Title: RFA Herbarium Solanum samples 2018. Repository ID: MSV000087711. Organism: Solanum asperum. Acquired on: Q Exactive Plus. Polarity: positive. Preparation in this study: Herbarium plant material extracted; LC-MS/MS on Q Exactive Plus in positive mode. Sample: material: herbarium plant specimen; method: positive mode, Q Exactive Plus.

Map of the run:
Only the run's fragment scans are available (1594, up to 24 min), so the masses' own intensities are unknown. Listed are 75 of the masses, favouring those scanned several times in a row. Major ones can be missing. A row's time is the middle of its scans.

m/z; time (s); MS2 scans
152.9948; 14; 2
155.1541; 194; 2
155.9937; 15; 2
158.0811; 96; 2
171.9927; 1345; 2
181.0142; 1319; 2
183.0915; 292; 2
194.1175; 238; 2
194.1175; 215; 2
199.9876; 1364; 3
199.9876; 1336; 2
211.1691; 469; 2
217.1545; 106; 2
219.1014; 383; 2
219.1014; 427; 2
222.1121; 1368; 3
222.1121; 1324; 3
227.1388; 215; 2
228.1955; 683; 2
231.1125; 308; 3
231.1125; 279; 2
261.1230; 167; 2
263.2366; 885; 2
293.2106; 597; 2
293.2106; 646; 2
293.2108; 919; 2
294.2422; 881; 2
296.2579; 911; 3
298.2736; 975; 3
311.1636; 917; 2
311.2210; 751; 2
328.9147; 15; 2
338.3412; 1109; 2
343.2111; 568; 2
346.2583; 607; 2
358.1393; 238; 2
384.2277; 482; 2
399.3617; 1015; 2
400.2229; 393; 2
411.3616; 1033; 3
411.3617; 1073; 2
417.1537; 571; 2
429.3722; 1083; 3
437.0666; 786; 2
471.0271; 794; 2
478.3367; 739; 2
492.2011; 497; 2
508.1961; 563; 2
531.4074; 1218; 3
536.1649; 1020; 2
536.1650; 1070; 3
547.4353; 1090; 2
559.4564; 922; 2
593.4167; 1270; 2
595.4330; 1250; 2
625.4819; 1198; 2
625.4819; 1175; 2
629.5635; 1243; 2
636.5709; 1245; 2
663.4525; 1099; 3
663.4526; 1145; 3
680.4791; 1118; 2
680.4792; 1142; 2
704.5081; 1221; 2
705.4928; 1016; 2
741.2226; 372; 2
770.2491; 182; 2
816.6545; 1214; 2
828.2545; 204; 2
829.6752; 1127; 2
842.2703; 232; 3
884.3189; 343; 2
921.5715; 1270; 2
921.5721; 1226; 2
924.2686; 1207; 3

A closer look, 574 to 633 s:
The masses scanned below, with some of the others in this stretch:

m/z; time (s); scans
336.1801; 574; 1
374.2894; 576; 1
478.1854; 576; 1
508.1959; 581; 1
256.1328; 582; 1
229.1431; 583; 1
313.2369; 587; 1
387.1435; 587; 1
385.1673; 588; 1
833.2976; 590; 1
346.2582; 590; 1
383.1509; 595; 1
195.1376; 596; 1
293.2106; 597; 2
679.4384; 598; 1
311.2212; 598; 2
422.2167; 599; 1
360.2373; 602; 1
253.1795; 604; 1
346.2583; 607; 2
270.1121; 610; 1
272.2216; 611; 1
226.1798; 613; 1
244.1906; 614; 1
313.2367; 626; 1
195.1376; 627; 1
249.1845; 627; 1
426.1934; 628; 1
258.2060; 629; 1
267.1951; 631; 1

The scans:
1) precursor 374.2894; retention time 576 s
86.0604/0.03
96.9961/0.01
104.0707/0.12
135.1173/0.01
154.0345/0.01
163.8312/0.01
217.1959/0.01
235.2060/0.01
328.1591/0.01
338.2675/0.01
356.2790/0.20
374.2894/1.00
Ion C20H40NO5+, likely [M+H]+ of C20H39NO5; structure open.
Ranked candidates for C20H39NO5 [M+H]+: O=C(O)CCCNC(=O)CCCCCCCC(O)CCCCCCCO (in silico) (0.11); O=C(O)CCCNC(=O)CCCCCCCCC(O)CCCCCCO (in silico) (0.03); something else (0.86)
Annotated peaks: 86.0604 C4H8NO+; 104.0707 C4H10NO2+; 135.1173 C10H15+; 356.2790 C20H38NO4+ (H2O lost); 374.2894 precursor

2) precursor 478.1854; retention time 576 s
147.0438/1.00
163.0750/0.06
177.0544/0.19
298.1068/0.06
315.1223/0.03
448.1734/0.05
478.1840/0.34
Tentative composition C27H28NO7+.
Annotated peaks: 147.0438 C9H7O2+; 163.0750 C10H11O2+; 177.0544 C10H9O3+; 298.1068 C17H16NO4+; 478.1840 precursor

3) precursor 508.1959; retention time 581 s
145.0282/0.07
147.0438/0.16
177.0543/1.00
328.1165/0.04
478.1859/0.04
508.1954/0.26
Tentative composition C28H30NO8+.
Annotated peaks: 145.0282 C9H5O2+; 147.0438 C9H7O2+; 177.0543 C10H9O3+; 478.1859 C27H28NO7+ (CH2O lost); 508.1954 precursor

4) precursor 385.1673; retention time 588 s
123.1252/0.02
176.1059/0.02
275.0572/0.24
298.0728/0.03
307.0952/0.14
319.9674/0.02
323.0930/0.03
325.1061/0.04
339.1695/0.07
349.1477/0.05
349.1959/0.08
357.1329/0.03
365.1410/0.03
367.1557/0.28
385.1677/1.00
Ranked ion formulas (unconfirmed): C20H22FN4O3+ 0.41.

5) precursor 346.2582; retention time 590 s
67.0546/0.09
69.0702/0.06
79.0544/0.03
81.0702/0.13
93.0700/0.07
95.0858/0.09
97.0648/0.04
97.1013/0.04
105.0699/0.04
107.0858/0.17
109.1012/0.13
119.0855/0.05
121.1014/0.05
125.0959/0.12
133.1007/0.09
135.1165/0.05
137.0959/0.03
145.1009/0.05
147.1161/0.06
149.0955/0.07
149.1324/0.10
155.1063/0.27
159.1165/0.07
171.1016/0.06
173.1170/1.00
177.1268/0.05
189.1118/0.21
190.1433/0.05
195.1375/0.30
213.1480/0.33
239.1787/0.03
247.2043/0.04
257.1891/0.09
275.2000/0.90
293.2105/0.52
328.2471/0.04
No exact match. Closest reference: FA 18:1;O3 ([M+NH4]+ 348.2744), shifted by -2.0157 (-H2). 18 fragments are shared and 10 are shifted. So [M+NH4]+ of C18H32O5. The scaffold is a hypothesis.
Annotated peaks: 105.0699 C8H9+; 107.0858 C8H11+; 109.1012 C8H13+; 119.0855 C9H11+; 121.1014 C9H13+; 125.0959 C8H13O+; 133.1007 C10H13+; 135.1165 C10H15+; 137.0959 C9H13O+; 145.1009 C11H13+; 147.1161 C11H15+; 149.0955 C10H13O+; 149.1324 C11H17+; 155.1063 C9H15O2+; 159.1165 C12H15+; 171.1016 C9H15O3+; 173.1170 C9H17O3+; 177.1268 C12H17O+; 190.1433 C9H20NO3+; 213.1480 C12H21O3+; 257.1891 C18H25O+; 275.2000 C18H27O2+; 293.2105 C18H29O3+ (2 H2O + NH3 lost)

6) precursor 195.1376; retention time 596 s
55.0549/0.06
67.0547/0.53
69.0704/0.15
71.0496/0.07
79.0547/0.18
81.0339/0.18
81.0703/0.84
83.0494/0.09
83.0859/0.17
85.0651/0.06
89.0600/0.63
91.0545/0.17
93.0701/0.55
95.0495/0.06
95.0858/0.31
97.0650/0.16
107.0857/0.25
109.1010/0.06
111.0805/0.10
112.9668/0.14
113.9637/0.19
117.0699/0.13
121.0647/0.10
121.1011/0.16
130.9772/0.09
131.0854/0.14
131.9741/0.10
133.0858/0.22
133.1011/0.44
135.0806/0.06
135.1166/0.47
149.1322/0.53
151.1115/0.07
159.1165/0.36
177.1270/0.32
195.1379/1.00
The ion is C12H19O2+.
Annotated peaks: 55.0549 C4H7+; 67.0547 C5H7+; 69.0704 C5H9+; 71.0496 C4H7O+; 79.0547 C6H7+; 81.0339 C5H5O+; 81.0703 C6H9+; 83.0494 C5H7O+; 83.0859 C6H11+; 85.0651 C5H9O+; 91.0545 C7H7+; 93.0701 C7H9+; 95.0495 C6H7O+; 95.0858 C7H11+; 97.0650 C6H9O+ (C6H10O lost); 107.0857 C8H11+ (C4H8O2 lost); 109.1010 C8H13+ (C4H6O2 lost); 111.0805 C7H11O+ (C5H8O lost); 117.0699 C9H9+; 121.0647 C8H9O+ (C4H10O lost); 121.1011 C9H13+ (C3H6O2 lost); 131.0854 C10H11+; 133.1011 C10H13+ (C2H6O2 lost); 135.0806 C9H11O+ (C3H8O lost); 135.1166 C10H15+ (C2H4O2 lost); 149.1322 C11H17+ (CH2O2 lost); 151.1115 C10H15O+ (C2H4O lost); 159.1165 C12H15+ (2 H2O lost); 177.1270 C12H17O+ (H2O lost); 195.1379 precursor

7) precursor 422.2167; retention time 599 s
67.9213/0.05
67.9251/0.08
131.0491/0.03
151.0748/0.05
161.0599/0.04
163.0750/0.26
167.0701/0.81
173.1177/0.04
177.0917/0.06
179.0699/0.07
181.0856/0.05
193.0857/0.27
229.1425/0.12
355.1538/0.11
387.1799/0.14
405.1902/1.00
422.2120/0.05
Ion C22H32NO7+, likely [M+NH4]+ of C22H28O7; structure open.
Ranked candidates for C22H28O7 [M+NH4]+: COc1cc(CCC(=O)CC(O)CCc2cc(OC)c(O)c(OC)c2)ccc1O (0.15); CC=Cc1cc(OC)c(OC(CO)Cc2cc(OC)c(O)c(OC)c2)c(OC)c1 (in silico) (0.03); something else (0.82)
Annotated peaks: 151.0748 C9H11O2+; 163.0750 C10H11O2+; 167.0701 C9H11O3+; 173.1177 C9H17O3+; 177.0917 C11H13O2+; 179.0699 C10H11O3+; 181.0856 C10H13O3+; 193.0857 C11H13O3+; 229.1425 C12H21O4+; 355.1538 C21H23O5+; 387.1799 C22H27O6+ (H2O + NH3 lost); 405.1902 C22H29O7+ (NH3 lost); 422.2120 precursor

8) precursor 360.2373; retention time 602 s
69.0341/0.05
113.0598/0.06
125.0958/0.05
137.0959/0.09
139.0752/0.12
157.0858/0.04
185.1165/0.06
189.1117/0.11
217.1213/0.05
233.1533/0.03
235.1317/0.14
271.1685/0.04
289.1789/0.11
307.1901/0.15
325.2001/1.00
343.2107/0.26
Ion C18H34NO6+, likely [M+NH4]+ of C18H30O6; structure open.
Annotated peaks: 69.0341 C4H5O+; 113.0598 C6H9O2+; 125.0958 C8H13O+; 137.0959 C9H13O+; 139.0752 C8H11O2+; 157.0858 C8H13O3+; 185.1165 C10H17O3+; 189.1117 C9H17O4+; 289.1789 C18H25O3+; 307.1901 C18H27O4+ (2 H2O + NH3 lost); 325.2001 C18H29O5+ (H2O + NH3 lost); 343.2107 C18H31O6+ (NH3 lost)

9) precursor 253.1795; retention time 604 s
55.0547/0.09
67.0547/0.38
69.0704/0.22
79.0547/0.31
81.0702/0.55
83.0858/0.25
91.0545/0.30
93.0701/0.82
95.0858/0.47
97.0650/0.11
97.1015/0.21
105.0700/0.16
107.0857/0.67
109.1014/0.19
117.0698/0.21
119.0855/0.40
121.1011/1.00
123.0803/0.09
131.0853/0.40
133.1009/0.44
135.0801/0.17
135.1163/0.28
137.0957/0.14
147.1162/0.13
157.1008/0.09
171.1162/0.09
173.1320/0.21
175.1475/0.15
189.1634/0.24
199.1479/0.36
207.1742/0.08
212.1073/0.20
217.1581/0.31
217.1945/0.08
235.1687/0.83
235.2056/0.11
The ion is C15H25O3+.
Annotated peaks: 55.0547 C4H7+; 67.0547 C5H7+; 69.0704 C5H9+; 79.0547 C6H7+; 81.0702 C6H9+; 83.0858 C6H11+; 91.0545 C7H7+; 93.0701 C7H9+; 95.0858 C7H11+; 97.0650 C6H9O+; 97.1015 C7H13+; 105.0700 C8H9+; 107.0857 C8H11+; 109.1014 C8H13+; 117.0698 C9H9+; 119.0855 C9H11+; 121.1011 C9H13+; 123.0803 C8H11O+; 131.0853 C10H11+; 133.1009 C10H13+; 135.0801 C9H11O+; 135.1163 C10H15+; 137.0957 C9H13O+; 147.1162 C11H15+; 157.1008 C12H13+; 171.1162 C13H15+; 173.1320 C13H17+; 175.1475 C13H19+ (C2H6O3 lost); 189.1634 C14H21+ (CH2O2 + H2O lost); 199.1479 C15H19+ (3 H2O lost); 207.1742 C14H23O+ (CH2O2 lost); 217.1581 C15H21O+ (2 H2O lost); 235.1687 C15H23O2+ (H2O lost)

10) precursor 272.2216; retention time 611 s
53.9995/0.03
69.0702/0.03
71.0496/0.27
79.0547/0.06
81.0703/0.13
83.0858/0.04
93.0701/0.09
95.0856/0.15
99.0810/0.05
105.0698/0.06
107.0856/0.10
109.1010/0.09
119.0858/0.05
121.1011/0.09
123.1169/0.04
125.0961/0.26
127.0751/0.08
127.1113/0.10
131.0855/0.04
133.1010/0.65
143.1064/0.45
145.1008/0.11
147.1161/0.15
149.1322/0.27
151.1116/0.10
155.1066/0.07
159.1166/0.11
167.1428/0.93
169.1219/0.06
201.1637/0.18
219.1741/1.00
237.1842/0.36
Ion C15H30NO3+, likely [M+NH4]+ of C15H26O3; structure open.
Annotated peaks: 71.0496 C4H7O+; 79.0547 C6H7+; 81.0703 C6H9+; 93.0701 C7H9+; 95.0856 C7H11+; 99.0810 C6H11O+; 105.0698 C8H9+; 107.0856 C8H11+; 109.1010 C8H13+; 119.0858 C9H11+; 121.1011 C9H13+; 123.1169 C9H15+; 125.0961 C8H13O+; 127.0751 C7H11O2+; 127.1113 C8H15O+; 131.0855 C10H11+; 133.1010 C10H13+; 143.1064 C8H15O2+; 145.1008 C11H13+; 147.1161 C11H15+; 149.1322 C11H17+; 155.1066 C9H15O2+; 159.1166 C12H15+; 167.1428 C11H19O+; 169.1219 C10H17O2+; 201.1637 C15H21+; 219.1741 C15H23O+ (2 H2O + NH3 lost); 237.1842 C15H25O2+ (H2O + NH3 lost)

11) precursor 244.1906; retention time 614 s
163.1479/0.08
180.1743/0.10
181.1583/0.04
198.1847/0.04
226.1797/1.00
Ion C13H26NO3+, likely [M+H]+ of C13H25NO3; structure open.
Ranked candidates for C13H25NO3 [M+H]+: 13-amino-13-oxotridecanoic acid, NC(=O)CCCCCCCCCCCC(=O)O (in silico) (0.21); something else (0.79)
Annotated peaks: 163.1479 C12H19+; 180.1743 C12H22N+ (CH2O2 + H2O lost); 198.1847 C12H24NO+ (CH2O2 lost); 226.1797 C13H24NO2+ (H2O lost)

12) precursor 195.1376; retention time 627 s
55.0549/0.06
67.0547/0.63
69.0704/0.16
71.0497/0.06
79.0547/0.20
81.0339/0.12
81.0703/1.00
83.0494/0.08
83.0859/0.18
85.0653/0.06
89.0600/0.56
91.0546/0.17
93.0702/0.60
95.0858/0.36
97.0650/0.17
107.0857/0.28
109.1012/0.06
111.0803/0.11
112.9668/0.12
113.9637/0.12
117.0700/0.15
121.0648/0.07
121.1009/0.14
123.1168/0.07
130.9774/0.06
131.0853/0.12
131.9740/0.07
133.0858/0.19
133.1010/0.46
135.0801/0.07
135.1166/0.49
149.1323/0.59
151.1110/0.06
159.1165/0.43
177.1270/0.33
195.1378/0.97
The ion is C12H19O2+.
Annotated peaks: 55.0549 C4H7+; 67.0547 C5H7+; 69.0704 C5H9+; 71.0497 C4H7O+; 79.0547 C6H7+; 81.0339 C5H5O+; 81.0703 C6H9+; 83.0494 C5H7O+; 83.0859 C6H11+; 85.0653 C5H9O+; 91.0546 C7H7+; 93.0702 C7H9+; 95.0858 C7H11+; 97.0650 C6H9O+ (C6H10O lost); 107.0857 C8H11+ (C4H8O2 lost); 109.1012 C8H13+ (C4H6O2 lost); 111.0803 C7H11O+ (C5H8O lost); 117.0700 C9H9+; 121.0648 C8H9O+ (C4H10O lost); 121.1009 C9H13+ (C3H6O2 lost); 123.1168 C9H15+ (C3H4O2 lost); 131.0853 C10H11+; 133.1010 C10H13+ (C2H6O2 lost); 135.0801 C9H11O+ (C3H8O lost); 135.1166 C10H15+ (C2H4O2 lost); 149.1323 C11H17+ (CH2O2 lost); 151.1110 C10H15O+ (C2H4O lost); 159.1165 C12H15+ (2 H2O lost); 177.1270 C12H17O+ (H2O lost); 195.1378 precursor

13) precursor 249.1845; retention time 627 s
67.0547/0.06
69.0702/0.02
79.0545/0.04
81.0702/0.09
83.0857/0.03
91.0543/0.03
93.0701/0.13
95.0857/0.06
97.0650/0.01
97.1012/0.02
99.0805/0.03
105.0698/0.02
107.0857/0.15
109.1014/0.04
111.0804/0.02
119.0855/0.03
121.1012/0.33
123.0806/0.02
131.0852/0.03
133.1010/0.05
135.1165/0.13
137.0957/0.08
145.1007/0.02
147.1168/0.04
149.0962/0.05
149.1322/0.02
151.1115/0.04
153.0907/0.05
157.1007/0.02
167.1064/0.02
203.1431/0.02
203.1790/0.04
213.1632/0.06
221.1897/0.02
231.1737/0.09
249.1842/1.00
The ion is C16H25O2+.
Annotated peaks: 67.0547 C5H7+; 69.0702 C5H9+; 79.0545 C6H7+; 81.0702 C6H9+; 83.0857 C6H11+; 91.0543 C7H7+; 93.0701 C7H9+; 95.0857 C7H11+; 97.0650 C6H9O+; 97.1012 C7H13+; 99.0805 C6H11O+; 105.0698 C8H9+; 107.0857 C8H11+; 109.1014 C8H13+; 111.0804 C7H11O+; 119.0855 C9H11+; 121.1012 C9H13+; 123.0806 C8H11O+; 131.0852 C10H11+; 133.1010 C10H13+; 135.1165 C10H15+; 137.0957 C9H13O+; 145.1007 C11H13+; 147.1168 C11H15+; 149.0962 C10H13O+; 149.1322 C11H17+; 151.1115 C10H15O+ (C6H10O lost); 153.0907 C9H13O2+ (C7H12 lost); 167.1064 C10H15O2+ (C6H10 lost); 203.1431 C14H19O+ (C2H6O lost); 203.1790 C15H23+ (CH2O2 lost); 213.1632 C16H21+ (2 H2O lost); 221.1897 C15H25O+ (CO lost); 231.1737 C16H23O+ (H2O lost); 249.1842 precursor

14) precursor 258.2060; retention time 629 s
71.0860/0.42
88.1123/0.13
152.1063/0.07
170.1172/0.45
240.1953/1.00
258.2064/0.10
Ion C14H28NO3+, likely [M+H]+ of C14H27NO3; structure open. Class: Fatty Acyls.
Ranked candidates for C14H27NO3 [M+H]+: 9-oxo-9-(pentylamino)nonanoic acid, CCCCCNC(=O)CCCCCCCC(=O)O (0.26); CCC(C)CNC(=O)CCCCCCCC(=O)O (in silico) (0.07); something else (0.67)
Annotated peaks: 71.0860 C5H11+; 88.1123 C5H14N+; 170.1172 C9H16NO2+ (C5H12O lost); 240.1953 C14H26NO2+ (H2O lost); 258.2064 precursor

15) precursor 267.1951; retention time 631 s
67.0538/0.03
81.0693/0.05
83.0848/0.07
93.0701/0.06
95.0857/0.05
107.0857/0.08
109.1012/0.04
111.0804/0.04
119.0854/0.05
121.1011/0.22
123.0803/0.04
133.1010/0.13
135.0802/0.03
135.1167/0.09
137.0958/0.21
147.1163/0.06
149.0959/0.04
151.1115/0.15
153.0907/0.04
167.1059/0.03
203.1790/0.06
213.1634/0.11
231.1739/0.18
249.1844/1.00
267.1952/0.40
Level 3: related to FA 18:2;O, with -C2H6 (-30.0470 Da). 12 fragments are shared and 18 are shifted. Ion C16H27O3+, neutral C16H26O3. The link is tentative.
Annotated peaks: 67.0538 C5H7+; 81.0693 C6H9+; 83.0848 C6H11+; 93.0701 C7H9+; 95.0857 C7H11+; 107.0857 C8H11+; 109.1012 C8H13+; 111.0804 C7H11O+; 119.0854 C9H11+; 121.1011 C9H13+; 123.0803 C8H11O+; 133.1010 C10H13+; 135.0802 C9H11O+; 135.1167 C10H15+; 137.0958 C9H13O+; 147.1163 C11H15+; 149.0959 C10H13O+; 151.1115 C10H15O+; 203.1790 C15H23+ (CH2O2 + H2O lost); 213.1634 C16H21+ (3 H2O lost); 231.1739 C16H23O+ (2 H2O lost); 249.1844 C16H25O2+ (H2O lost); 267.1952 precursor

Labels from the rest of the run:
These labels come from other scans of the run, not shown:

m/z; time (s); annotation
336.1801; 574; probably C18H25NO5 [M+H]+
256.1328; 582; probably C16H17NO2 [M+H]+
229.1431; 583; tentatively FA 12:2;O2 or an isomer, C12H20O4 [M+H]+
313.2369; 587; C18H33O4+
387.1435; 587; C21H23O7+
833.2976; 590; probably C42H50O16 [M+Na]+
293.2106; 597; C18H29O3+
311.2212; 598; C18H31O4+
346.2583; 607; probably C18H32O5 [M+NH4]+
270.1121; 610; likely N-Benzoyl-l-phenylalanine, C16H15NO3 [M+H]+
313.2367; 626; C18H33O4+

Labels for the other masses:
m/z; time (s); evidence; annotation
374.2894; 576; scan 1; probably C20H39NO5 [M+H]+
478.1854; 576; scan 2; tentatively C27H28NO7+
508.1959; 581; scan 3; tentatively C28H30NO8+
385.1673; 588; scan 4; unassigned
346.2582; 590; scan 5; probably C18H32O5 [M+NH4]+
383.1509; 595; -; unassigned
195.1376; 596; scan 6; C12H19O2+
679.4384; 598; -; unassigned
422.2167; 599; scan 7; probably C22H28O7 [M+NH4]+
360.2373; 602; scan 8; probably C18H30O6 [M+NH4]+
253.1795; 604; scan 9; C15H25O3+
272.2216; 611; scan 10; probably C15H26O3 [M+NH4]+
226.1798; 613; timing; probably [M+H-H2O]+ of the molecule that gives 244.1906 (C13H25NO3)
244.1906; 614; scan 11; probably C13H25NO3 [M+H]+
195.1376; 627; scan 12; C12H19O2+
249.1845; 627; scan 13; C16H25O2+
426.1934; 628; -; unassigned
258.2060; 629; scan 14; probably C14H27NO3 [M+H]+
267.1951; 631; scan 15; C16H27O3+

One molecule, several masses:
- At 614 s, 2 masses probably come from one molecule, C13H25NO3: 244.1906 [M+H]+ and 226.1798 [M+H-H2O]+.